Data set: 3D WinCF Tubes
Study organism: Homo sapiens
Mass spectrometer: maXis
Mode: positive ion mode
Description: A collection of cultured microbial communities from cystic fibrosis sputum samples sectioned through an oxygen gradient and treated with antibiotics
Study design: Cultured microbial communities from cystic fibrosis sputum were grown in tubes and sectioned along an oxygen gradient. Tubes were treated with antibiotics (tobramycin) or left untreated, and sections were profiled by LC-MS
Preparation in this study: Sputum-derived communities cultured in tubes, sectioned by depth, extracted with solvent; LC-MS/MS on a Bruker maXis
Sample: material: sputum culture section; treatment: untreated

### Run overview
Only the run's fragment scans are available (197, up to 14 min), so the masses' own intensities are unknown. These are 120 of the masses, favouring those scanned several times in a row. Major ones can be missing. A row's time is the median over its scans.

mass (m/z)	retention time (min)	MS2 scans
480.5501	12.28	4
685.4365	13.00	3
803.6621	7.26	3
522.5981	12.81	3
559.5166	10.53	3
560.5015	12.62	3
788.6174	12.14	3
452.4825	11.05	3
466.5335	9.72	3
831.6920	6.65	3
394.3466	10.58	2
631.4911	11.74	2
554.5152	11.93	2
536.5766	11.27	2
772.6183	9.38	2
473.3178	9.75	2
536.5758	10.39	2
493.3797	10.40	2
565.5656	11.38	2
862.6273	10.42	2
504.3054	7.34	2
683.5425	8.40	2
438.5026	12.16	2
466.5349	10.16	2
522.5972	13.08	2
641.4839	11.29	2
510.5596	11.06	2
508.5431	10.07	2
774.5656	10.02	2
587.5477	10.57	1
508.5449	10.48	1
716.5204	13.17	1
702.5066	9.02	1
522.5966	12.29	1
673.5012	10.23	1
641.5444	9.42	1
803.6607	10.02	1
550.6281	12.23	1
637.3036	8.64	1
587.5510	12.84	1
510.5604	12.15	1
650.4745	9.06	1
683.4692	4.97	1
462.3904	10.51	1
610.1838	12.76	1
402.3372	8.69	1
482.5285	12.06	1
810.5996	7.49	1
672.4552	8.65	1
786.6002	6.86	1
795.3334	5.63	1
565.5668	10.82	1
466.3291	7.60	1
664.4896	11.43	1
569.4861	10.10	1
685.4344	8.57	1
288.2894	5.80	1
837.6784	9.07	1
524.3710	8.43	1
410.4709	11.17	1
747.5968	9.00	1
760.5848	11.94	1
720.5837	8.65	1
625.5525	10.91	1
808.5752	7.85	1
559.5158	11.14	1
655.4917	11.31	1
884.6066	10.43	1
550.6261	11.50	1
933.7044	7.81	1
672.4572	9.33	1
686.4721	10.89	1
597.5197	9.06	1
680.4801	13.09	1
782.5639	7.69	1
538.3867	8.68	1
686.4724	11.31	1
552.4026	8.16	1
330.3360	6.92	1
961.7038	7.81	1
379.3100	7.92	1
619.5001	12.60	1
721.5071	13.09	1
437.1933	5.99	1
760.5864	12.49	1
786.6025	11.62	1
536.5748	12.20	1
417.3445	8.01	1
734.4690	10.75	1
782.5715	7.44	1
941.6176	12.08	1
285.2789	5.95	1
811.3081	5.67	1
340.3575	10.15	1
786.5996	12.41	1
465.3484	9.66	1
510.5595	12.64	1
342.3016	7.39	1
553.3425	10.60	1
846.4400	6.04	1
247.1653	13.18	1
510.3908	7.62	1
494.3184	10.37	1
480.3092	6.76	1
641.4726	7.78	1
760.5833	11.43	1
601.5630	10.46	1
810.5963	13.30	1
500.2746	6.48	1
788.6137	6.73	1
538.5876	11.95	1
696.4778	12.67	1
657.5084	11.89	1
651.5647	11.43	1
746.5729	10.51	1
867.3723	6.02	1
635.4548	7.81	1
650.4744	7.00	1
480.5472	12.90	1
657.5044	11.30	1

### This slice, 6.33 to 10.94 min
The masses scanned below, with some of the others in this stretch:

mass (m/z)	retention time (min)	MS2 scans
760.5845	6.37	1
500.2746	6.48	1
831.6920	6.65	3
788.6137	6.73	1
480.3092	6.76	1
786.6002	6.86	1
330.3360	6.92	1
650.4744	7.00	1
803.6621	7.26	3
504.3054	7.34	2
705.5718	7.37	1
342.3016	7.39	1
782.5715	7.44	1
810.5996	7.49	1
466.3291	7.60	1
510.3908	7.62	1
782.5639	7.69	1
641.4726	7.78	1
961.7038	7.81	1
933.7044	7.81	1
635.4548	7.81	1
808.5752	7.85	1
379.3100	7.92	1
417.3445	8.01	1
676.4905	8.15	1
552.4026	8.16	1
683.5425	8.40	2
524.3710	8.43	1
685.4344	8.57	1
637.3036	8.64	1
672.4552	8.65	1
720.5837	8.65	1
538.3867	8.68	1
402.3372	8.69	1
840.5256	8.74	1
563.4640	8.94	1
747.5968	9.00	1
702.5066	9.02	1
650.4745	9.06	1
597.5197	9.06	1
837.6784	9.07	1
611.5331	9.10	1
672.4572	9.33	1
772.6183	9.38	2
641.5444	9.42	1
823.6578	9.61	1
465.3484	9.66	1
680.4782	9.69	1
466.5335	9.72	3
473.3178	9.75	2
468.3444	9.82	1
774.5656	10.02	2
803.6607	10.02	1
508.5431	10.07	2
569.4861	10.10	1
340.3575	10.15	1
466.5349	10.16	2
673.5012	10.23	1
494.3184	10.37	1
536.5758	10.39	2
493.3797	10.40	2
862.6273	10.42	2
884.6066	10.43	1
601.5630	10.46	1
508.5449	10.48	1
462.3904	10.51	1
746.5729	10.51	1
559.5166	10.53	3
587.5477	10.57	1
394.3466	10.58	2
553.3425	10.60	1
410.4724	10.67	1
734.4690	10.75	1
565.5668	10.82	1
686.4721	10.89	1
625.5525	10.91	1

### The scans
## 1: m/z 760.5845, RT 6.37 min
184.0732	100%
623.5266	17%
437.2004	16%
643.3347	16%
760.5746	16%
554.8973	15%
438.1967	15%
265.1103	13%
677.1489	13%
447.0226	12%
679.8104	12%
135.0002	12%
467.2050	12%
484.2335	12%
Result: Lipid: PC 34:1 (C42H82NO8P, [M+H]+). Sum composition; the individual chains are not resolved.
Peaks: 184.0732 C5H15NO4P+; 760.5746 C42H83NO8P+ (precursor)

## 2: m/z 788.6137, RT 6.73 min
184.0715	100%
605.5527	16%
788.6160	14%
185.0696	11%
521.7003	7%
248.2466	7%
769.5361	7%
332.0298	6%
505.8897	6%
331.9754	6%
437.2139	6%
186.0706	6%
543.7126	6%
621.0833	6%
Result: Fragments are those of a phosphatidylcholine. Mass fits PC 36:1, C44H86NO8P, as [M+H]+. Sum composition; the individual chains are not resolved.
Peaks: 184.0715 C5H15NO4P+; 605.5527 C39H73O4+ loss of C5H14NO4P; 788.6160 C44H87NO8P+ (precursor)

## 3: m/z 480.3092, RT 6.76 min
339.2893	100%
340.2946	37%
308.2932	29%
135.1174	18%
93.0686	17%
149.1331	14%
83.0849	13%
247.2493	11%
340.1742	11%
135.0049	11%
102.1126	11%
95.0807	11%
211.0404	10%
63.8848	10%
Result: Composition C23H47NO7P+; not identified further.
Peaks: 83.0849 C6H11+; 93.0686 C7H9+; 135.1174 C10H15+; 149.1331 C11H17+; 308.2932 C20H38NO+ loss of C3H9O6P; 339.2893 C21H39O3+ loss of C2H8NO4P

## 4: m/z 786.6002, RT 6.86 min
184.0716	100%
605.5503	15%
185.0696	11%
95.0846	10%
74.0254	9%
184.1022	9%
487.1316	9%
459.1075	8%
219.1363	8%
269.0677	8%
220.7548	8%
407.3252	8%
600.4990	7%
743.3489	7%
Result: [M+H]+ of PC 36:2, C44H84NO8P (rule-based lipid annotation).
Peaks: 95.0846 C7H11+; 184.0716 C5H15NO4P+; 219.1363 C14H19O2+; 407.3252 C22H48O4P+; 605.5503 C39H73O4+ loss of C5H12NO4P

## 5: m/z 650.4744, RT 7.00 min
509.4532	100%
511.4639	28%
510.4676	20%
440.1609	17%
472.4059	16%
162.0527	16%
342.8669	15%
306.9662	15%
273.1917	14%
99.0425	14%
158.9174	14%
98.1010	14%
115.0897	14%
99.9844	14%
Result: Lipid: PE 29:0 (C34H68NO8P, [M+H]+).
Peaks: 99.0425 C5H7O2+; 509.4532 C32H61O4+ loss of C2H8NO4P

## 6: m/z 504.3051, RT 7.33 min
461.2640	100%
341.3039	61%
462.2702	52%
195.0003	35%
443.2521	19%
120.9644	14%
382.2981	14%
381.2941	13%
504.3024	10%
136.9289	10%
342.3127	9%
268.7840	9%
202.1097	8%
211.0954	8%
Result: A weak lead: LPE 18:0, C23H48NO7P, [M+Na]+.
Peaks: 211.0954 C11H15O4+; 341.3039 C21H41O3+ loss of C2H7NNaO4P; 381.2941 C21H42NaO4+ loss of C2H6NO3P; 443.2521 C21H41NaO6P+ loss of C2H7NO; 461.2640 C21H43NaO7P+ loss of C2H5N; 504.3024 C23H48NNaO7P+ (precursor)

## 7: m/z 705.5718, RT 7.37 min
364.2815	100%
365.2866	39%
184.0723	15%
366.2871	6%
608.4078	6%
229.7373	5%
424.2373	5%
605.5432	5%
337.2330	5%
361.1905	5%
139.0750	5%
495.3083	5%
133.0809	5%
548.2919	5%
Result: Ion formula probably C40H78N2NaO6+. A better scan would help confirm this.
Peaks: 139.0750 C8H11O2+

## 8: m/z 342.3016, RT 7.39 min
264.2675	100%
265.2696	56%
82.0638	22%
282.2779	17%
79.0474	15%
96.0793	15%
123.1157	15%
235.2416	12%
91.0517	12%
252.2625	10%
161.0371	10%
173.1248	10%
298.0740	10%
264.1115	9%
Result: A weak lead: Cer 20:1;O2, C20H39NO3, [M+H]+.
Peaks: 82.0638 C5H8N+; 96.0793 C6H10N+; 123.1157 C9H15+; 235.2416 C17H31+ loss of C3H9NO3; 264.2675 C18H34N+ loss of C2H6O3; 282.2779 C18H36NO+ loss of C2H4O2

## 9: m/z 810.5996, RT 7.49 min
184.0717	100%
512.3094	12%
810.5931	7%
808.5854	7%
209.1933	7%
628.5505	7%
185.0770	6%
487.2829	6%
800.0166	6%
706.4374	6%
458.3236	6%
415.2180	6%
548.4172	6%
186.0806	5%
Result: Likely formula C46H84NO8P ([M+H]+, ion C46H85NO8P+).
Peaks: 184.0717 C5H15NO4P+; 487.2829 C25H44O7P+; 512.3094 C27H47NO6P+; 810.5931 C46H85NO8P+ (precursor)

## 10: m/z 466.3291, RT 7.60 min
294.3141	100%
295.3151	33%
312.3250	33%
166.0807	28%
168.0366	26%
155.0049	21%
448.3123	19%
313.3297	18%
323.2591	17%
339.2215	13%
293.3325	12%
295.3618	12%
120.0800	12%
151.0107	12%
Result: A weak lead: LPE O-18:1, C23H48NO6P, [M+H]+.

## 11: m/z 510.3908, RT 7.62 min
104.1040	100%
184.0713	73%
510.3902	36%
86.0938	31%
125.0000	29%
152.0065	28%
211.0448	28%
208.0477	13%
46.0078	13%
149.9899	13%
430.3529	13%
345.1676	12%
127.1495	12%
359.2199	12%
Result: Composition C26H57NO6P+; not identified further. Much of the strong signal is not assigned to this ion.

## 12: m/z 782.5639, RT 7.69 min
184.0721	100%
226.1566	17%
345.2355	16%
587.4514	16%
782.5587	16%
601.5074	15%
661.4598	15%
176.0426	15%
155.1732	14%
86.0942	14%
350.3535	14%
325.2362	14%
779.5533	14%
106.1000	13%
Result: A weak lead: PC 36:4, C44H80NO8P, [M+H]+.
Peaks: 184.0721 C5H15NO4P+; 325.2362 C19H33O4+; 782.5587 C44H81NO8P+ (precursor)

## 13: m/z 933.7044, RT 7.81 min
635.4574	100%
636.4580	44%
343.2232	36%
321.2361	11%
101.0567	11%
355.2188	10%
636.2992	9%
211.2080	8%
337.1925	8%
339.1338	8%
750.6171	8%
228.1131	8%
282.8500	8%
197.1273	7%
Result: Ion formula probably C54H98N2O8P+.

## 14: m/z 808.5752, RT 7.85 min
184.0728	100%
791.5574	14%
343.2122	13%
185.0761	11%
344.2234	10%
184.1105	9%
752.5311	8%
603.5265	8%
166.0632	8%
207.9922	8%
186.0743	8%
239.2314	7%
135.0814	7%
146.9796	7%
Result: Likely formula C42H82NO11P ([M+H]+, ion C42H83NO11P+). A better scan would help confirm this.
Peaks: 135.0814 C9H11O+; 184.0728 C5H15NO4P+; 186.0743 C8H12NO4+; 343.2122 C18H31O6+; 344.2234 C21H30NO3+
Candidates, with the chance of each: 31% CCCCCCCCCCCCCCCC(=O)OCC(COP(=O)([O-])OCC[N+](C)(C)C)OC(=O)CCCCCCCC1OOC(CCCCCCCC)O1 as [M+H]+; 6% CCCCCCCCCCCCCCCC(=O)OCC(COP(=O)(O)OCC[N+](C)(C)C)OC(=O)CCCCCCCC1OOOC1CCCCCCCC as [M]+; 63% none of these

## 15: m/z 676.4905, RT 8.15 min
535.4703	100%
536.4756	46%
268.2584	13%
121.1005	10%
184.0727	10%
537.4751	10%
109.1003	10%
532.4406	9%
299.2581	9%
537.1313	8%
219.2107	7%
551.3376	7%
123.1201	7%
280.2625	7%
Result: Composition C36H71NO8P+; not identified further.
Peaks: 109.1003 C8H13+; 121.1005 C9H13+; 184.0727 C5H15NO4P+; 219.2107 C16H27+; 280.2625 C18H34NO+; 299.2581 C18H35O3+; 535.4703 C34H63O4+ loss of C2H8NO4P

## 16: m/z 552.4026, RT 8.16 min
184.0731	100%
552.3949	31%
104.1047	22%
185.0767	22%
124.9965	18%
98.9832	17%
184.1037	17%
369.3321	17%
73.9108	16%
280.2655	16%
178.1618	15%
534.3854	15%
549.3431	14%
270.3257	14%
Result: Likely formula C28H58NO7P ([M+H]+, ion C28H59NO7P+).

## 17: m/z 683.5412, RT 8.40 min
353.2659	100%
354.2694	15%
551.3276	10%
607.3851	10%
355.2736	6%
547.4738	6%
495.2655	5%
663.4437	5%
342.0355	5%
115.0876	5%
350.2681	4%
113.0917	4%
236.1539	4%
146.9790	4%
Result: Composition C38H76NaO8+; not identified further. A better scan would help confirm this.
Peaks: 547.4738 C35H63O4+

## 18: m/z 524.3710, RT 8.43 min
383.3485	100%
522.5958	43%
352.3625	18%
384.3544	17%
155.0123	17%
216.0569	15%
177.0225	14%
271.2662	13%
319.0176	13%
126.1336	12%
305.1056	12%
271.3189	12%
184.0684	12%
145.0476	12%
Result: Ion formula probably C26H55NO7P+.

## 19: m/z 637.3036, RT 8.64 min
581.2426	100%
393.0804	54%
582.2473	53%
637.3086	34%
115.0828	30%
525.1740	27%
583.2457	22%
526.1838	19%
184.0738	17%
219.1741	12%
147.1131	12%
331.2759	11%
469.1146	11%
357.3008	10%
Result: Neutral losses: C4H8 to 581.2426. Formula: undetermined. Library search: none.

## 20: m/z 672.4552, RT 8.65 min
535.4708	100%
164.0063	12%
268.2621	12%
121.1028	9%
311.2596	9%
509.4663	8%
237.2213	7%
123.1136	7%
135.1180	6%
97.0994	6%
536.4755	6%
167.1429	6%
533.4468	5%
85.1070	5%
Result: Likely the lipid PE 29:0 (C34H68NO8P, [M+Na]+). This ion alone may not settle the call.
Peaks: 164.0063 C2H8NNaO4P+; 167.1429 C11H19O+; 237.2213 C16H29O+; 268.2621 C17H34NO+

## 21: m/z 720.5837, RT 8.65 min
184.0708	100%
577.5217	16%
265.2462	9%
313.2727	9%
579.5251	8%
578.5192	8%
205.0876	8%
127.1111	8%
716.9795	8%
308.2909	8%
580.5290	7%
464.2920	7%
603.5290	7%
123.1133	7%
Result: Ion formula probably C40H83NO7P+. A better scan would help confirm this.
Peaks: 127.1111 C8H15O+; 313.2727 C19H37O3+; 577.5217 C37H69O4+; 580.5290 C36H70NO4+

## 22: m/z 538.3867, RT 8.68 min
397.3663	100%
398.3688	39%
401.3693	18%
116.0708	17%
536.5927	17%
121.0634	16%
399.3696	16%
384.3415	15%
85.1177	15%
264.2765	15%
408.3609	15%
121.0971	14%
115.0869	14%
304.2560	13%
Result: Ion formula probably C27H57NO7P+.

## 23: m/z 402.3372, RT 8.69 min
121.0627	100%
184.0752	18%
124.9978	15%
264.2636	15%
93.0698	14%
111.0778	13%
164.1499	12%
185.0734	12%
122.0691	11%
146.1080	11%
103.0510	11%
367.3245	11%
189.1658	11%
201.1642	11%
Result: Likely formula C26H43NO2 ([M+H]+, ion C26H44NO2+). Much of the strong signal is not assigned to this ion.

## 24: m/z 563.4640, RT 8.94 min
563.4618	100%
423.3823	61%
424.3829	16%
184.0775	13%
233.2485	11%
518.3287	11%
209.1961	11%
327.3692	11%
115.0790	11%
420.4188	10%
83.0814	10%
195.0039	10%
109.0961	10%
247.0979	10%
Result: Formula: undetermined. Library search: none.

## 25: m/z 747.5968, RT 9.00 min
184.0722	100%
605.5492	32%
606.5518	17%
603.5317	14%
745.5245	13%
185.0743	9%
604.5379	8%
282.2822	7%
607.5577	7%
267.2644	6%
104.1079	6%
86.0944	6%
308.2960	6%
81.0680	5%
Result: Ion formula probably C41H84N2O7P+.
Peaks: 104.1079 C5H14NO+; 184.0722 C5H15NO4P+; 308.2960 C20H38NO+; 604.5379 C35H75NO4P+ loss of C6H9NO3; 606.5518 C35H77NO4P+ loss of C6H7NO3

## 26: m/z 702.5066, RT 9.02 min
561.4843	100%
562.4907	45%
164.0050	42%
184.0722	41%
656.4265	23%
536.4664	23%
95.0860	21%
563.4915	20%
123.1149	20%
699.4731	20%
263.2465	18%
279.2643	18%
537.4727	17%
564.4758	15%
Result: Ion formula probably C38H73NO8P+.
Peaks: 95.0860 C7H11+; 184.0722 C5H15NO4P+; 536.4664 C33H62NO4+ loss of C5H11O4P; 561.4843 C36H65O4+ loss of C2H8NO4P; 562.4907 C32H69NO4P+ loss of C6H4O4; 564.4758 C31H67NO5P+ loss of C7H6O3

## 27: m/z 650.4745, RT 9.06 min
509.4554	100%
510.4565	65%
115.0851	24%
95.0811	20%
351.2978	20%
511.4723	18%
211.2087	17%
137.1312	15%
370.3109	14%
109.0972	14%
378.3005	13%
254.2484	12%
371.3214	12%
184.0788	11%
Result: Composition C34H69NO8P+; not identified further.
Peaks: 137.1312 C10H17+; 254.2484 C16H32NO+; 509.4554 C32H61O4+ loss of C2H8NO4P; 511.4723 C32H63O4+ loss of C2H6NO4P

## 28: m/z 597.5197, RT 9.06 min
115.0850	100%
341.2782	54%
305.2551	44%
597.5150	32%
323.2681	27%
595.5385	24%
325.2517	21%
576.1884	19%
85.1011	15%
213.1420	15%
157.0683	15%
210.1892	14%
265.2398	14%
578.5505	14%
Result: Ion formula probably C35H69N2O5+.
Peaks: 85.1011 C6H13+; 115.0850 C5H11N2O+; 323.2681 C19H35N2O2+; 325.2517 C23H33O+; 341.2782 C19H37N2O3+; 597.5150 C35H69N2O5+ (precursor)
Candidates for C35H68N2O5 [M+H]+, with the chance of each: 38% CCCCCCCCCCCCCCCC(=O)OC(CCCCCC)CCCCCCC(=O)NC(CCCN)C(=O)O; 62% none of these

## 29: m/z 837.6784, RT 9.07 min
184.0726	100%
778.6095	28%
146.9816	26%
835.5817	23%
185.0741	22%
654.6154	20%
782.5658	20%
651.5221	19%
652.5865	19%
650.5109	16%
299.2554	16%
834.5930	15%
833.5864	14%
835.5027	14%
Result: Ion formula probably C49H94N2O6P+. A better scan would help confirm this.

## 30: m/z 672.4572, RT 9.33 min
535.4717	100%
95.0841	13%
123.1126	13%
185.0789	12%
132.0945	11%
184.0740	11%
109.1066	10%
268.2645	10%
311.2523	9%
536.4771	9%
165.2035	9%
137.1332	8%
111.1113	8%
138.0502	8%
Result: Ion formula probably C36H67NO8P+.
Peaks: 95.0841 C7H11+; 137.1332 C10H17+; 185.0789 C9H13O4+; 268.2645 C17H34NO+; 535.4717 C34H63O4+ loss of C2H4NO4P

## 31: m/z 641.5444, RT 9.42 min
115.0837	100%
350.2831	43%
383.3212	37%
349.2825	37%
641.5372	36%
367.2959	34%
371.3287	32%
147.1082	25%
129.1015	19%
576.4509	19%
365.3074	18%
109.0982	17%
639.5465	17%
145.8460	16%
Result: Ion formula probably C37H73N2O6+. The call may need more than this one scan.

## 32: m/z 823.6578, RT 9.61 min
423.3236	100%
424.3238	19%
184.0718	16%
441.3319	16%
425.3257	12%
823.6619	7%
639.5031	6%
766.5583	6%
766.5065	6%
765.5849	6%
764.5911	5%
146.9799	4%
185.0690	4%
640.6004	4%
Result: Ion formula probably C54H88NaO4+.

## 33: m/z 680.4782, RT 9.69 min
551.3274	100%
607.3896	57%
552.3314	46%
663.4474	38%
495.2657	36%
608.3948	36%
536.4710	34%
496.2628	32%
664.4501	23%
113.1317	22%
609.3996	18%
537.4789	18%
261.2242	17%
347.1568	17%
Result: Ion formula probably C42H67NO4P+.
Peaks: 113.1317 C8H17+; 495.2657 C30H40O4P+ loss of C12H27N; 496.2628 C29H39NO4P+ loss of C13H28; 551.3274 C34H48O4P+ loss of C8H19N; 607.3896 C38H56O4P+ loss of C4H11N; 609.3996 C38H58O4P+ loss of C4H9N; 663.4474 C42H64O4P+ loss of NH3; 664.4501 C41H63NO4P+ loss of CH4

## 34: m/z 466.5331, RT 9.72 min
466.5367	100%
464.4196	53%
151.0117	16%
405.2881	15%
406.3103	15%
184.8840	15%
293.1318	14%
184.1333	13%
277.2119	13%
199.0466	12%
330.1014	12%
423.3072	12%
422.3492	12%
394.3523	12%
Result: Ion formula probably C32H68N+. A better scan would help confirm this. Much of the strong signal is not assigned to this ion.

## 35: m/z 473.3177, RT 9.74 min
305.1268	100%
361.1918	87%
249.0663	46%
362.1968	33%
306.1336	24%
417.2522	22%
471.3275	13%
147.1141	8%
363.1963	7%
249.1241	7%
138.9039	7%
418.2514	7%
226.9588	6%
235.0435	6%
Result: Likely formula C29H45O3P ([M+H]+, ion C29H46O3P+). Class: Benzene and substituted derivatives.
Peaks: 249.0663 C13H14O3P+; 305.1268 C17H22O3P+ loss of C12H24; 361.1918 C21H30O3P+ loss of C8H16; 417.2522 C25H38O3P+ loss of C4H8
Candidates for C29H45O3P [M+H]+, with the chance of each: 25% CC(C)(C)c1ccc(OP(C)(=O)Oc2ccc(C(C)(C)C)cc2C(C)(C)C)c(C(C)(C)C)c1; 14% bis(2,4-ditert-butylphenyl) methyl phosphite, COP(Oc1ccc(C(C)(C)C)cc1C(C)(C)C)Oc1ccc(C(C)(C)C)cc1C(C)(C)C; 11% Cc1cc(C(C)(C)C)c(OP(O)Oc2ccc(C(C)(C)C)cc2C(C)(C)C)c(C(C)(C)C)c1; 50% none of these

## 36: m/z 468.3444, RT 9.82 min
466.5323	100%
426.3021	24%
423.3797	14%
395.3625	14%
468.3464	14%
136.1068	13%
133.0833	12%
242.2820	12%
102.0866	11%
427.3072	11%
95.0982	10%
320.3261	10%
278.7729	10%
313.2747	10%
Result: Composition C28H47NNaO3+; not identified further. This ion alone may not settle the call. Much of the strong signal is not assigned to this ion.

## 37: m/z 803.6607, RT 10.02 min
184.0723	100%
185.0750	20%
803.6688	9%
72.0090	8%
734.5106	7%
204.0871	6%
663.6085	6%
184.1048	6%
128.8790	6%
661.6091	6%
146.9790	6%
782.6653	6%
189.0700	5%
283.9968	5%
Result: Ion formula probably C45H92N2O7P+.
Peaks: 72.0090 C2H2NO2+; 184.0723 C5H15NO4P+; 189.0700 C15H9+; 803.6688 C45H92N2O7P+ (precursor)

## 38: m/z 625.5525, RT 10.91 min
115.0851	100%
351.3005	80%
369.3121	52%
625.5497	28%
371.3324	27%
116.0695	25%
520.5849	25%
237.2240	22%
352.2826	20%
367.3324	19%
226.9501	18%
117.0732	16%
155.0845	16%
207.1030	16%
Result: Ion formula probably C37H73N2O5+.
Peaks: 115.0851 C5H11N2O+; 116.0695 C5H10NO2+; 155.0845 C12H11+; 351.3005 C21H39N2O2+; 352.2826 C21H38NO3+; 367.3324 C22H43N2O2+; 369.3121 C21H41N2O3+; 625.5497 C37H73N2O5+ (precursor)
Candidates for C37H72N2O5 [M+H]+, with the chance of each: 19% CCCCCCCCCCCCCCCC(=O)OC(CCCCCCCCCCCCC)CC(=O)NC(CCCN)C(=O)O; 11% CCCCCCCCCCCCCCCC(=O)OC(CCCCCCCC)CCCCCCC(=O)NC(CCCN)C(=O)O; 70% none of these

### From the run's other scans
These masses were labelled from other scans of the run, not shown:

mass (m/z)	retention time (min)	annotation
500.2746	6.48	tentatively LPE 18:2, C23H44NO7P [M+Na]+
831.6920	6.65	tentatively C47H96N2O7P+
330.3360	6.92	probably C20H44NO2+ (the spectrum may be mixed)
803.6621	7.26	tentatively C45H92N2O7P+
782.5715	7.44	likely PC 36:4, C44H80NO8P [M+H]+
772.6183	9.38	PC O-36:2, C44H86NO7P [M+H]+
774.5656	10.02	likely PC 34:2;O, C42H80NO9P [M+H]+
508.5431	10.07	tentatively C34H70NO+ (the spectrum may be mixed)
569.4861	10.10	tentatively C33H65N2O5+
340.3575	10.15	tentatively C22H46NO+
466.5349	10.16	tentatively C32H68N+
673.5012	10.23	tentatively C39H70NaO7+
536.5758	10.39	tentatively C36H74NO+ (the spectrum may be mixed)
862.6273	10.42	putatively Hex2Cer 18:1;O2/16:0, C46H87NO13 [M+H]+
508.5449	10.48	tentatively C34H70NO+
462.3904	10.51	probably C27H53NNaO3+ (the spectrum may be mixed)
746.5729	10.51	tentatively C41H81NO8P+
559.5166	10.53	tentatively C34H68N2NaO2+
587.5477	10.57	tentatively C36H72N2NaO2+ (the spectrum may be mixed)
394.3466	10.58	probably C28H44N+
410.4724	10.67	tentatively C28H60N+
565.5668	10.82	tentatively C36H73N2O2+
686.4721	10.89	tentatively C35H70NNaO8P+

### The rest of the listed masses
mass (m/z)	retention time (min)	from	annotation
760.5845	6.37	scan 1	PC 34:1, C42H82NO8P [M+H]+
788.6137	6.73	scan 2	PC 36:1, C44H86NO8P [M+H]+
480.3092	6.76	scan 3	C23H47NO7P+
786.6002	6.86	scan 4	PC 36:2, C44H84NO8P [M+H]+
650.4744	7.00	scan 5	PE 29:0, C34H68NO8P [M+H]+
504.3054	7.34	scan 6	tentatively LPE 18:0, C23H48NO7P [M+Na]+
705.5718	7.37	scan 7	tentatively C40H78N2NaO6+
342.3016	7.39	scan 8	tentatively Cer 20:1;O2, C20H39NO3 [M+H]+
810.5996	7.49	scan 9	probably C46H84NO8P [M+H]+
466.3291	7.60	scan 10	tentatively LPE O-18:1, C23H48NO6P [M+H]+
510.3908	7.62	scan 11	probably C26H57NO6P+ (the spectrum may be mixed)
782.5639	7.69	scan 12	tentatively PC 36:4, C44H80NO8P [M+H]+
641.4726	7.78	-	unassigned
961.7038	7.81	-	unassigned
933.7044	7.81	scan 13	tentatively C54H98N2O8P+
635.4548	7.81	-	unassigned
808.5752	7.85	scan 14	probably C42H82NO11P [M+H]+
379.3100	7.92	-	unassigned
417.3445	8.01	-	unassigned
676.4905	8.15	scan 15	C36H71NO8P+
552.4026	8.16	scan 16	probably C28H58NO7P [M+H]+
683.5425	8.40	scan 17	probably C38H76NaO8+
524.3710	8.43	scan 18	tentatively C26H55NO7P+
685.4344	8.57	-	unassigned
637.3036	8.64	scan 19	unassigned
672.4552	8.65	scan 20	likely PE 29:0, C34H68NO8P [M+Na]+
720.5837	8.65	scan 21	tentatively C40H83NO7P+
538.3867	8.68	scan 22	tentatively C27H57NO7P+
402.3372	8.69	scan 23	probably C26H43NO2 [M+H]+ (the spectrum may be mixed)
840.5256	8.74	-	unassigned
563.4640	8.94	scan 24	unassigned
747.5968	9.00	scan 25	tentatively C41H84N2O7P+
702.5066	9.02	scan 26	tentatively C38H73NO8P+
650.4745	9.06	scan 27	C34H69NO8P+
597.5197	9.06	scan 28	tentatively C35H69N2O5+
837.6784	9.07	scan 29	tentatively C49H94N2O6P+
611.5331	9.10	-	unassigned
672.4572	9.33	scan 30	tentatively C36H67NO8P+
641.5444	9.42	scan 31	tentatively C37H73N2O6+
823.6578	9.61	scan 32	tentatively C54H88NaO4+
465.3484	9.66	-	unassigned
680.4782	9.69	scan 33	tentatively C42H67NO4P+
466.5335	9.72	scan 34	tentatively C32H68N+ (the spectrum may be mixed)
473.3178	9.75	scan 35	probably C29H45O3P [M+H]+
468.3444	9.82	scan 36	probably C28H47NNaO3+ (the spectrum may be mixed)
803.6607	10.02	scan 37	tentatively C45H92N2O7P+
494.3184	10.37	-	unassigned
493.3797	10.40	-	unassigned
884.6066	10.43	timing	probably [M+Na]+ of the molecule that gives 862.6273 (putatively Hex2Cer 18:1;O2/16:0)
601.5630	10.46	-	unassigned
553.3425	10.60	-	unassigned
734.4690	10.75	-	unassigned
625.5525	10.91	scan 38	tentatively C37H73N2O5+

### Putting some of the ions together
- At 10.42 min, 2 masses probably come from one molecule, putatively Hex2Cer 18:1;O2/16:0 (C46H87NO13): 862.6273 [M+H]+ and 884.6066 [M+Na]+.